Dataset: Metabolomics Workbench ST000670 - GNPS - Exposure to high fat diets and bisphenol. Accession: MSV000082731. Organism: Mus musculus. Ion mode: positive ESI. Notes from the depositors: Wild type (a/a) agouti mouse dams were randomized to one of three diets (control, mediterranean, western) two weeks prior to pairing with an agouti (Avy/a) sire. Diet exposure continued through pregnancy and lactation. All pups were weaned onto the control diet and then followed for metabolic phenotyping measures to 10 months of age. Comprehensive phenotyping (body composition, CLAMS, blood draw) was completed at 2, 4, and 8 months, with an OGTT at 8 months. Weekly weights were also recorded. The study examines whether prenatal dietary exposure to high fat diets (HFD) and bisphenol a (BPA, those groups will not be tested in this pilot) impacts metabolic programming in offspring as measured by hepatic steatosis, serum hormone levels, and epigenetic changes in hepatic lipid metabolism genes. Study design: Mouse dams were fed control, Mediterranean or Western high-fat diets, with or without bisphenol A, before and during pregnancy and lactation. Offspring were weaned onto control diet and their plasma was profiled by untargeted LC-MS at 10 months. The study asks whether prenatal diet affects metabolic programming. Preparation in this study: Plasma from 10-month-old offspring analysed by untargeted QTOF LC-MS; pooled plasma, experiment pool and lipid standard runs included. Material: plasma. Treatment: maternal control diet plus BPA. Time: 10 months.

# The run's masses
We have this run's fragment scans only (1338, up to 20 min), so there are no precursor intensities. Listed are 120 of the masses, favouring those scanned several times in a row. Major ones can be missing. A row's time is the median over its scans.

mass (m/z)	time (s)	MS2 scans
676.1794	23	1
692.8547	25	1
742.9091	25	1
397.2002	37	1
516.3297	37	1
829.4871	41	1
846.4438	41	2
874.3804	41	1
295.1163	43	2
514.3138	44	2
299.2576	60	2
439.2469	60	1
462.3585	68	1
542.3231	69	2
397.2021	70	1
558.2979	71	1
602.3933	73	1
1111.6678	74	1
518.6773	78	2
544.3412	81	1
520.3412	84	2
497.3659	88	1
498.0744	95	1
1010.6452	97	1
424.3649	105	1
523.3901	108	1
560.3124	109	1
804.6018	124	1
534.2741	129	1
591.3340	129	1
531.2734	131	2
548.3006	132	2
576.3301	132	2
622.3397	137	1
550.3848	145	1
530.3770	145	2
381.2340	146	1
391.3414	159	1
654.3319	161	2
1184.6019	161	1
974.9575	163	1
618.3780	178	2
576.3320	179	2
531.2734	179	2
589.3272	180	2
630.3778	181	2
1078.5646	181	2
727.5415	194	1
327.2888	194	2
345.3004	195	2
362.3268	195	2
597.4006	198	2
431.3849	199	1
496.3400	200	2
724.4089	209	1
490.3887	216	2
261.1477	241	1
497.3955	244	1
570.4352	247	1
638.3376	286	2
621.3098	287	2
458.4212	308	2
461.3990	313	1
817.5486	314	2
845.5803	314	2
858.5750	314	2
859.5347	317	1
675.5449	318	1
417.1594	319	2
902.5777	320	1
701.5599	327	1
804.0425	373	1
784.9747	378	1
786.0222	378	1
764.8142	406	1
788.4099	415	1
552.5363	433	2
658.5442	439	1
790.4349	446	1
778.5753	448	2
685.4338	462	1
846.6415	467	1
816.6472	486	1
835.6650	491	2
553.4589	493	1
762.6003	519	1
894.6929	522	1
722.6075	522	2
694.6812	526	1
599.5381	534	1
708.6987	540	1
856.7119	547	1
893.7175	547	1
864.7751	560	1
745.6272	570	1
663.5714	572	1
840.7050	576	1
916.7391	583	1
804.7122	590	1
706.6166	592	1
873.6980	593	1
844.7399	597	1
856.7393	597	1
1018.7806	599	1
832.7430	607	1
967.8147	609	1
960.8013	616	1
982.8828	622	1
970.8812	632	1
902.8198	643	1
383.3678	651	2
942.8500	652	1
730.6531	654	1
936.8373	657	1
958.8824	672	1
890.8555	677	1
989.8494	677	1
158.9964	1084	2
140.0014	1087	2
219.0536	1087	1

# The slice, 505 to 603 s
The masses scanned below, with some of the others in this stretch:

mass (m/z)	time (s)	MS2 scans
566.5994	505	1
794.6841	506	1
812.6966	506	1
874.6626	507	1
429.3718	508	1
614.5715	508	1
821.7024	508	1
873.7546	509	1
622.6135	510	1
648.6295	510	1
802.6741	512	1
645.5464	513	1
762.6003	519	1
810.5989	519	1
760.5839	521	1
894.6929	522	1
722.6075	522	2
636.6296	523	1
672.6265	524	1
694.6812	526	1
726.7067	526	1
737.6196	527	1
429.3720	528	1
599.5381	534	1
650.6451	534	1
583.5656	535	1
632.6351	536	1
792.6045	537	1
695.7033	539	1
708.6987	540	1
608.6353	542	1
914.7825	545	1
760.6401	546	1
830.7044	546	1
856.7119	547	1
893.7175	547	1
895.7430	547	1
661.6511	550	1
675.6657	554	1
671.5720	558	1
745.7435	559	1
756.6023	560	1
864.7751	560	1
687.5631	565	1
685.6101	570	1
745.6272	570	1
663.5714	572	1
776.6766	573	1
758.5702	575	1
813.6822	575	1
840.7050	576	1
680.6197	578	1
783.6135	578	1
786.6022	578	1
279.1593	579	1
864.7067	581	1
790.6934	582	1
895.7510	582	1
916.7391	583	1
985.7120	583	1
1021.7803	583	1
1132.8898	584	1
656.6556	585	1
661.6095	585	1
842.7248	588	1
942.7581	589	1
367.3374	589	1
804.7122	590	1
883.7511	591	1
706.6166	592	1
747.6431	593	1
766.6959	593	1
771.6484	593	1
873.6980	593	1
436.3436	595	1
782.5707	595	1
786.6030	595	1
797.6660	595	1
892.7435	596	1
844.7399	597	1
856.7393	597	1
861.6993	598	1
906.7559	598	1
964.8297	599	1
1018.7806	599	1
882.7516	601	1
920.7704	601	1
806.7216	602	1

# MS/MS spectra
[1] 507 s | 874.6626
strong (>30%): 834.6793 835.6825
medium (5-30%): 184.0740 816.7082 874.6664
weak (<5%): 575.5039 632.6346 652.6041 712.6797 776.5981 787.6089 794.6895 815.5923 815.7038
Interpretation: Tentatively the lipid PC O-42:4 (C50H94NO7P, [M+Na]+). This ion alone may not settle the call. (p = 0.51).
Peaks:
874.6664 C50H94NNaO7P+ precursor
834.6793 C50H93NO6P+ loss of HNaO

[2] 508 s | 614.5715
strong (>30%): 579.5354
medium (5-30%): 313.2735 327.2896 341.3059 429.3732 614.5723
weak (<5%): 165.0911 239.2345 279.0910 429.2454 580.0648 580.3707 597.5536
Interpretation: Best ion formula, uncertain: C37H76NO5+.
Peaks:
614.5723 C37H76NO5+ precursor
579.5354 C37H71O4+ loss of H2O + NH3
341.3059 C21H41O3+
327.2896 C20H39O3+
313.2735 C19H37O3+

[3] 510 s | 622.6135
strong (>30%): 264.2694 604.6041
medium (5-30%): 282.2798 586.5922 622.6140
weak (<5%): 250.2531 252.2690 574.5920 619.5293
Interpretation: ceramide; Cer 18:1;O2/22:0; C40H79NO3; [M+H]+.
Peaks:
622.6140 C40H80NO3+ precursor
604.6041 C40H78NO2+ loss of H2O
586.5922 C40H76NO+ loss of 2 H2O
282.2798 C18H36NO+
264.2694 C18H34N+

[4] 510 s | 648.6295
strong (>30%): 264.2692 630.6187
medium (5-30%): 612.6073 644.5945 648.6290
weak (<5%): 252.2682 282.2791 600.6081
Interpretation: Fragments are those of a ceramide. Mass fits Cer 18:1;O2/24:1, C42H81NO3, as [M+H]+.
Peaks:
648.6290 C42H82NO3+ precursor
630.6187 C42H80NO2+ loss of H2O
612.6073 C42H78NO+ loss of 2 H2O
282.2791 C18H36NO+
264.2692 C18H34N+

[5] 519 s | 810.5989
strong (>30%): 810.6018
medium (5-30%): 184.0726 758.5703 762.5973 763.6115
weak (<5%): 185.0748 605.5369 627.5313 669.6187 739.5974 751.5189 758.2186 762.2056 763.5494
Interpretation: Fragments are those of a phosphatidylcholine. Mass fits PC 38:4, C46H84NO8P, as [M+H]+.
Peaks:
810.6018 C46H85NO8P+ precursor
758.5703 C42H81NO8P+ loss of C4H4
669.6187 C45H81O3+
184.0726 C5H15NO4P+

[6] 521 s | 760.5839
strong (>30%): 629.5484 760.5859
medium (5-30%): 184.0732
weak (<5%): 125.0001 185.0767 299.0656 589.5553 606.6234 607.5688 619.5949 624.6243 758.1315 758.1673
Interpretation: Fragments are those of a phosphatidylcholine. Mass fits PC 34:1, C42H82NO8P, as [M+H]+.
Peaks:
760.5859 C42H83NO8P+ precursor
629.5484 C41H73O4+
184.0732 C5H15NO4P+

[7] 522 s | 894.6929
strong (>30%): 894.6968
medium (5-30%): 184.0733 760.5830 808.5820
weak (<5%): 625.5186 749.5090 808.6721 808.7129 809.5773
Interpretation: [M+H]+ of PC 44:4, C52H96NO8P (rule-based lipid annotation).
Peaks:
894.6968 C52H97NO8P+ precursor
808.5820 C46H83NO8P+ loss of C6H14
760.5830 C42H83NO8P+
184.0733 C5H15NO4P+

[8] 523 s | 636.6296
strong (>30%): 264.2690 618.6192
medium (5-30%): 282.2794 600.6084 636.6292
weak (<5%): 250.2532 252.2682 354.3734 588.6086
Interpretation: The fragments point to ceramide: Cer 18:1;O2/23:0, C41H81NO3, [M+H]+.
Peaks:
636.6292 C41H82NO3+ precursor
618.6192 C41H80NO2+ loss of H2O
600.6084 C41H78NO+ loss of 2 H2O
282.2794 C18H36NO+
264.2690 C18H34N+
252.2682 C17H34N+

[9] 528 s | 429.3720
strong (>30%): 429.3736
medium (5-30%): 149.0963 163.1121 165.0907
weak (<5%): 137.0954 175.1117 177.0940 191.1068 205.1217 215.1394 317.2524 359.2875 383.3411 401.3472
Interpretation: Composition C29H49O2+; not identified further. (p = 0.98).
Chance of each structure for C29H48O2 [M+H]+:
Cc1c(C)c2c(c(C)c1O)CCC(C)(C=CCC(C)CCCC(C)CCCC(C)C)O2, p=0.26
not listed, p=0.74
Peaks:
429.3736 C29H49O2+ precursor
205.1217 C13H17O2+
191.1068 C12H15O2+
175.1117 C12H15O+
165.0907 C10H13O2+
163.1121 C11H15O+
149.0963 C10H13O+
137.0954 C9H13O+

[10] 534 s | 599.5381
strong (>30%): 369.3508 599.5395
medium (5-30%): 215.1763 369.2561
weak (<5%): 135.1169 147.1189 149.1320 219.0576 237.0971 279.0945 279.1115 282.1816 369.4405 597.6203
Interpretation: Tentatively CCCCCCCCCCCCOC(=O)OC1CCC2(C)C(=CCC3C2CCC2(C)C(C(C)CCCC(C)C)CCC32)C1 or a related isomer (C40H70O3, [M+H]+). (p = 0.59).
Peaks:
599.5395 C40H71O3+ precursor
369.3508 C27H45+
135.1169 C10H15+

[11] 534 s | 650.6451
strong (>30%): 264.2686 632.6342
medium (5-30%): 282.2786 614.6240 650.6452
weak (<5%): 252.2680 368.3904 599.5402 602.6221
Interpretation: Level 3: Cer 18:1;O2/24:0 | C42H83NO3 | [M+H]+. Double-bond positions are not determined.
Peaks:
650.6452 C42H84NO3+ precursor
632.6342 C42H82NO2+ loss of H2O
614.6240 C42H80NO+ loss of 2 H2O
282.2786 C18H36NO+
264.2686 C18H34N+

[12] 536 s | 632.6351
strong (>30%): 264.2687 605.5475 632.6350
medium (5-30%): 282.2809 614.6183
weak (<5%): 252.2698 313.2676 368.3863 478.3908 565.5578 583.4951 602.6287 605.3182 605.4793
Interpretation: Appears at about the same time as scan 11, and together they fit one molecule, C42H83NO3, as [M+H]+ there and [M+H-H2O]+ here. That would make the ion C42H82NO2+.

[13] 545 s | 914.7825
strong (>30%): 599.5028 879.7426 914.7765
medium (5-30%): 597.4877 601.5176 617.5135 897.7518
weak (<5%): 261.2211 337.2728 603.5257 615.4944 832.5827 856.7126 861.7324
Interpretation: Ion C57H104NO7+, likely [M+NH4]+ of C57H100O7; structure open. (p = 0.96).
Peaks:
914.7765 C57H104NO7+ precursor
897.7518 C57H101O7+ loss of NH3
879.7426 C57H99O6+ loss of H2O + NH3
617.5135 C39H69O5+
601.5176 C39H69O4+
599.5028 C39H67O4+
597.4877 C39H65O4+

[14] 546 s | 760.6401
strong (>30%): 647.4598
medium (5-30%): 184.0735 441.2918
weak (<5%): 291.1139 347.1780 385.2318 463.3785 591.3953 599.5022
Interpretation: Best ion formula, uncertain: C47H86NO6+. A better scan would help confirm this.

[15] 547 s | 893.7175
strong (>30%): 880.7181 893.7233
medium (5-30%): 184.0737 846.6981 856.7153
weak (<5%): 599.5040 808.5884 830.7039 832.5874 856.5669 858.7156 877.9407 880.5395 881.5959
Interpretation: Best ion formula, uncertain: C55H98NaO7+.
Peaks:
893.7233 C55H98NaO7+ precursor
880.7181 C54H97NaO7+•

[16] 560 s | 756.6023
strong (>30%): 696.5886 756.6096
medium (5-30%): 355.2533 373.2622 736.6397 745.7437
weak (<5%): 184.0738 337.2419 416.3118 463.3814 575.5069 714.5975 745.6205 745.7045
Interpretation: Formula candidates: C43H82NO9+, score 0.12.

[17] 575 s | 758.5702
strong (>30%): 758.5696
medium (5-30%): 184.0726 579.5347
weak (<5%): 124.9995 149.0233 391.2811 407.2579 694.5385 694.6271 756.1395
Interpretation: Fragments are those of a phosphatidylcholine. Mass fits PC 34:2, C42H80NO8P, as [M+H]+.
Peaks:
758.5696 C42H81NO8P+ precursor
694.5385 C37H77NO8P+ loss of C5H4
579.5347 C37H71O4+
184.0726 C5H15NO4P+

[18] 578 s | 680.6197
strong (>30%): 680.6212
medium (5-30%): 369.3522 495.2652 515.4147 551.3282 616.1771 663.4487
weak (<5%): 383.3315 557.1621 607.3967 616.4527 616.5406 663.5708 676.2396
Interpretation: Best ion formula, uncertain: C42H82NO5+. A better scan would help confirm this.

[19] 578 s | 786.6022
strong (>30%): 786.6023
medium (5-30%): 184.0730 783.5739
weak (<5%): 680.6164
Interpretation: Best ion formula, uncertain: C44H85NO8P+.

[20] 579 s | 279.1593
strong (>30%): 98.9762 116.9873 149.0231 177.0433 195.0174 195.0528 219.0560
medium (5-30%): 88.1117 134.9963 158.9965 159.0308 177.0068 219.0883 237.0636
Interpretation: Ion C16H23O4+, likely [M+H]+ of C16H22O4; structure open. Some main peaks are unassigned, so the spectrum may be mixed.

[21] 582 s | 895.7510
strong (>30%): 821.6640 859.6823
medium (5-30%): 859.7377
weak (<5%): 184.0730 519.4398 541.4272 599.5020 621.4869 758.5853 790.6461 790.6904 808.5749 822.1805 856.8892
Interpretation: Best ion formula, uncertain: C56H99N2O6+. This ion alone may not settle the call. (p = 0.76).
Peaks:
821.6640 C53H89O6+ loss of C3H10N2
790.6904 C49H92NO6+

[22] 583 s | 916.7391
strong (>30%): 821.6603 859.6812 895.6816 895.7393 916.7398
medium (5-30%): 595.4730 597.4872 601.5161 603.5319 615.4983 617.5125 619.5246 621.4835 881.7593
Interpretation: Best ion formula, uncertain: C59H98NO6+.

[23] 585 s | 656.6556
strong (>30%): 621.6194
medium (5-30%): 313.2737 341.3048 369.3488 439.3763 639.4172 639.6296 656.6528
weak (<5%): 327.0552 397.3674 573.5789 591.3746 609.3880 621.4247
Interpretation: Best ion formula, uncertain: C41H86NO4+.
Peaks:
656.6528 C41H86NO4+ precursor
639.6296 C41H83O4+ loss of NH3
621.6194 C41H81O3+ loss of H2O + NH3
341.3048 C21H41O3+
313.2737 C19H37O3+

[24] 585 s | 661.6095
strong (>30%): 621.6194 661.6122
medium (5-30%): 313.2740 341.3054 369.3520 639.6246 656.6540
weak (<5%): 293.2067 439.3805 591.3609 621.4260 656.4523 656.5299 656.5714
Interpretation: Best ion formula, uncertain: C41H82NaO4+.
Peaks:
661.6122 C41H82NaO4+ precursor
621.6194 C41H81O3+ loss of HNaO
341.3054 C21H41O3+
313.2740 C19H37O3+

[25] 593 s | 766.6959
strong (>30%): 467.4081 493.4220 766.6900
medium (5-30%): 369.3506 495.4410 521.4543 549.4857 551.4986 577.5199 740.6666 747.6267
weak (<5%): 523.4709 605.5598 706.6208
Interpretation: Lipid: TG 44:1 (C47H88O6, [M+NH4]+).
Peaks:
766.6900 C47H92NO6+ precursor
577.5199 C37H69O4+
549.4857 C35H65O4+
523.4709 C33H63O4+
521.4543 C33H61O4+
495.4410 C31H59O4+
467.4081 C29H55O4+
369.3506 C27H45+

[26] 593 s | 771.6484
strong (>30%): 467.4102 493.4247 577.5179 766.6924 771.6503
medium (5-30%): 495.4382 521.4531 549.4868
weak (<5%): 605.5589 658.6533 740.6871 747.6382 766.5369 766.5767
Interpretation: Appears at about the same time as scan 25, and the two masses fit one molecule, C47H88O6, as [M+NH4]+ there and [M+Na]+ here. So this ion is probably C47H88NaO6+.
Peaks:
771.6503 C47H88NaO6+ precursor
521.4531 C31H62NaO4+

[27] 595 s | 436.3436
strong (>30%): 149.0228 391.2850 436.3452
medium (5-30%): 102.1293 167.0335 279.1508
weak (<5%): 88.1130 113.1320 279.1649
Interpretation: Ion C26H46NO4+, likely [M+NH4]+ of C26H42O4; structure open. (p = 0.93). Likely class: Benzene and substituted derivatives.
Peaks:
436.3452 C26H46NO4+ precursor
391.2850 C24H39O4+ loss of C2H7N
167.0335 C8H7O4+
149.0228 C8H5O3+

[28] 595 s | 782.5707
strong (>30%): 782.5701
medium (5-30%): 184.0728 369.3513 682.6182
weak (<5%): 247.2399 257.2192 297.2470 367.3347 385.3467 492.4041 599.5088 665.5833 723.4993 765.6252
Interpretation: Lipid PC 36:4 (C44H80NO8P, [M+H]+); chains and positions are not fixed. (p = 0.90).
Peaks:
782.5701 C44H81NO8P+ precursor
492.4041 C30H54NO4+
385.3467 C27H45O+
369.3513 C27H45+
367.3347 C27H43+
184.0728 C5H15NO4P+

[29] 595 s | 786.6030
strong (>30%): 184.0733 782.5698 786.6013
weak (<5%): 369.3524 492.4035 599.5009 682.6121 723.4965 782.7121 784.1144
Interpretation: Fragments are those of a phosphatidylcholine. Mass fits PC 36:2, C44H84NO8P, as [M+H]+.
Peaks:
786.6013 C44H85NO8P+ precursor
369.3524 C27H45+
184.0733 C5H15NO4P+

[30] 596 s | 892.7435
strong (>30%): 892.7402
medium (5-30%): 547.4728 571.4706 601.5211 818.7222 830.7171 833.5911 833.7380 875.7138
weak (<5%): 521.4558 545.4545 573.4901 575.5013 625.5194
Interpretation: Composition C57H98NO6+; not identified further. (p = 0.98).
Peaks:
892.7402 C57H98NO6+ precursor
875.7138 C57H95O6+ loss of NH3
833.7380 C56H97O4+ loss of CHNO2
830.7171 C56H94O4+•
625.5194 C41H69O4+
601.5211 C39H69O4+
575.5013 C37H67O4+
573.4901 C37H65O4+
571.4706 C37H63O4+
547.4728 C35H63O4+
545.4545 C35H61O4+
521.4558 C33H61O4+

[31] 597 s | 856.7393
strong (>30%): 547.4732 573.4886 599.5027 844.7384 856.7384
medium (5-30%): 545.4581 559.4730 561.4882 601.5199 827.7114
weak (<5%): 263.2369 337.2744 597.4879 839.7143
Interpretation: Composition C54H98NO6+; not identified further. (p = 0.99). Likely class: Glycerolipids.
Peaks:
856.7384 C54H98NO6+ precursor
839.7143 C54H95O6+ loss of NH3
827.7114 C53H95O6+ loss of CH3N
601.5199 C39H69O4+
599.5027 C39H67O4+
573.4886 C37H65O4+
561.4882 C36H65O4+
559.4730 C36H63O4+
547.4732 C35H63O4+
545.4581 C35H61O4+

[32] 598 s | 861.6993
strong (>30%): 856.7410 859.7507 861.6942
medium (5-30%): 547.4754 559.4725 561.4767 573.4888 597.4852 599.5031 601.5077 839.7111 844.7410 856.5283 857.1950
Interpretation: Composition C54H94NaO6+; not identified further. This ion alone may not settle the call.

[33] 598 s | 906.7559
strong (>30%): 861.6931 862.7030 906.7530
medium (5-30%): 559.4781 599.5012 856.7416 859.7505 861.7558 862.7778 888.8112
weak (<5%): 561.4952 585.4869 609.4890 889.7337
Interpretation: Best ion formula, uncertain: C58H100NO6+. (p = 0.83).
Peaks:
906.7530 C58H100NO6+ precursor
889.7337 C58H97O6+ loss of NH3
862.7030 C56H94O6+•
861.7558 C57H99NO4+•
861.6931 C56H93O6+ loss of C2H7N
856.7416 C54H98NO6+ loss of C4H2
609.4890 C40H65O4+
599.5012 C39H67O4+
585.4869 C38H65O4+

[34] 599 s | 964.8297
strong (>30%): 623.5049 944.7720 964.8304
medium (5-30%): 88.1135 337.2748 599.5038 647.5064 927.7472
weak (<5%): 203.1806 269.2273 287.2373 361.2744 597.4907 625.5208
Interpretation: Ion C62H110NO6+, likely [M+NH4]+ of C62H106O6; structure open. (p = 0.82).
Peaks:
964.8304 C62H110NO6+ precursor
623.5049 C41H67O4+
599.5038 C39H67O4+
337.2748 C21H37O3+
269.2273 C20H29+
203.1806 C15H23+

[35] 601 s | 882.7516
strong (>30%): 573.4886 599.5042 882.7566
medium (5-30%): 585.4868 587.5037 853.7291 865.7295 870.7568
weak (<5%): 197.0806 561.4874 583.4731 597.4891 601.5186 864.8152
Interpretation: Best ion formula, uncertain: C56H100NO6+. (p = 0.90).
Peaks:
882.7566 C56H100NO6+ precursor
865.7295 C56H97O6+ loss of NH3
853.7291 C55H97O6+ loss of CH3N
601.5186 C39H69O4+
599.5042 C39H67O4+
597.4891 C39H65O4+
587.5037 C38H67O4+
585.4868 C38H65O4+
573.4886 C37H65O4+
561.4874 C36H65O4+
197.0806 C10H13O4+

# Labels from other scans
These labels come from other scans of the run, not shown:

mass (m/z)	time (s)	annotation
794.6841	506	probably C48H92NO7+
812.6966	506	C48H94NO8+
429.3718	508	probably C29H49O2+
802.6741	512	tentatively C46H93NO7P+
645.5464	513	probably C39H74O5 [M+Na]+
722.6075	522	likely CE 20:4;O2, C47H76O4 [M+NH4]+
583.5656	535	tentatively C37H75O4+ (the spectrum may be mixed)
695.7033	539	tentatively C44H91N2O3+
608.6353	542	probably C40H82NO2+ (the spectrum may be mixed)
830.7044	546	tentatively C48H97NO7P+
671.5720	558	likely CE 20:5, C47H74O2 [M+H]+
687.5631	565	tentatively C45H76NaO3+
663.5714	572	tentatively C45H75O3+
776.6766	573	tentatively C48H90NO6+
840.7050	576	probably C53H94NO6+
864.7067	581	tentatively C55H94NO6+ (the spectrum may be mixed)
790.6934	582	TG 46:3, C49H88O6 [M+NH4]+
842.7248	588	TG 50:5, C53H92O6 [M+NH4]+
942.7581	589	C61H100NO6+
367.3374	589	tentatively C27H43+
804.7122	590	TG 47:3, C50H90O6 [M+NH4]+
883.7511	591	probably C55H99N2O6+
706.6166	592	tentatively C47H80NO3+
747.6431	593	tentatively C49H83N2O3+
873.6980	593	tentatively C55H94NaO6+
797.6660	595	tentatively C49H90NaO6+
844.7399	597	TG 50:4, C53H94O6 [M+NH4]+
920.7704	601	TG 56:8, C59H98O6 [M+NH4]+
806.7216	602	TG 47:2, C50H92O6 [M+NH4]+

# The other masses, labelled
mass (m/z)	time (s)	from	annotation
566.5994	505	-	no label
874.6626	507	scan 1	tentatively PC O-42:4, C50H94NO7P [M+Na]+
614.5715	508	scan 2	tentatively C37H76NO5+
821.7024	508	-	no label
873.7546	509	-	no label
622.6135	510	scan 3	Cer 18:1;O2/22:0, C40H79NO3 [M+H]+
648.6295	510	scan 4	Cer 18:1;O2/24:1, C42H81NO3 [M+H]+
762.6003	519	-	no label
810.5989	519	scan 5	PC 38:4, C46H84NO8P [M+H]+
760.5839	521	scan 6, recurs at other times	PC 34:1, C42H82NO8P [M+H]+ (perhaps background, or a peak's tail)
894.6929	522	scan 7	PC 44:4, C52H96NO8P [M+H]+
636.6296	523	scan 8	Cer 18:1;O2/23:0, C41H81NO3 [M+H]+
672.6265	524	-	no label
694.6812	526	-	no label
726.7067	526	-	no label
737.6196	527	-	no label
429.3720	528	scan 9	C29H49O2+
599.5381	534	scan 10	tentatively CCCCCCCCCCCCOC(=O)OC1CCC2(C)C(=CCC3C2CCC2(C)C(C(C)CCCC(C)C)CCC32)C1 or an isomer, C40H70O3 [M+H]+
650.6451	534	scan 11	Cer 18:1;O2/24:0, C42H83NO3 [M+H]+
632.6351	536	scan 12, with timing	probably [M+H-H2O]+ of the molecule that gives 650.6451 (Cer 18:1;O2/24:0)
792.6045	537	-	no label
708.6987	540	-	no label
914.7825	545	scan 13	probably C57H100O7 [M+NH4]+
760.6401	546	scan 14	tentatively C47H86NO6+
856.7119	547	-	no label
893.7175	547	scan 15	tentatively C55H98NaO7+
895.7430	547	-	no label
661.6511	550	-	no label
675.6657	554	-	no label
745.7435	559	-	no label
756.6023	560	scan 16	no label
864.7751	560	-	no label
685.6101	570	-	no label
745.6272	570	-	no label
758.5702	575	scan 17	PC 34:2, C42H80NO8P [M+H]+
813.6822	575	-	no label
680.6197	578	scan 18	tentatively C42H82NO5+
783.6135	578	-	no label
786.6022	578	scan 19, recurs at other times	tentatively C44H85NO8P+ (perhaps background, or a peak's tail)
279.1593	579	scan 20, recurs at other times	probably C16H22O4 [M+H]+ (the spectrum may be mixed) (perhaps background, or a peak's tail)
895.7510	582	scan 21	tentatively C56H99N2O6+
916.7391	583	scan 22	tentatively C59H98NO6+
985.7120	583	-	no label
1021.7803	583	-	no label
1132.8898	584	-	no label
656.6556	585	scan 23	tentatively C41H86NO4+
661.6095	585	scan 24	tentatively C41H82NaO4+
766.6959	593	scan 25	TG 44:1, C47H88O6 [M+NH4]+
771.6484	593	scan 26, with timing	probably [M+Na]+ of the molecule that gives 766.6959 (TG 44:1)
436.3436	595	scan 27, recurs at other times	probably C26H42O4 [M+NH4]+ (perhaps background, or a peak's tail)
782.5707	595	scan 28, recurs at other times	PC 36:4, C44H80NO8P [M+H]+ (perhaps background, or a peak's tail)
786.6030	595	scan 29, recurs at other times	PC 36:2, C44H84NO8P [M+H]+ (perhaps background, or a peak's tail)
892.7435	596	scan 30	C57H98NO6+
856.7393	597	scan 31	C54H98NO6+
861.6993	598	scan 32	probably C54H94NaO6+
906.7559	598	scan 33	tentatively C58H100NO6+
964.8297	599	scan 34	probably C62H106O6 [M+NH4]+
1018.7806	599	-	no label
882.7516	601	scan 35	tentatively C56H100NO6+

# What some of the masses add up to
- At 534 s, 2 masses probably come from one molecule, Cer 18:1;O2/24:0 (C42H83NO3): 650.6451 [M+H]+ and 632.6351 [M+H-H2O]+.
- At 593 s, 2 masses probably come from one molecule, TG 44:1 (C47H88O6): 766.6959 [M+NH4]+ and 771.6484 [M+Na]+.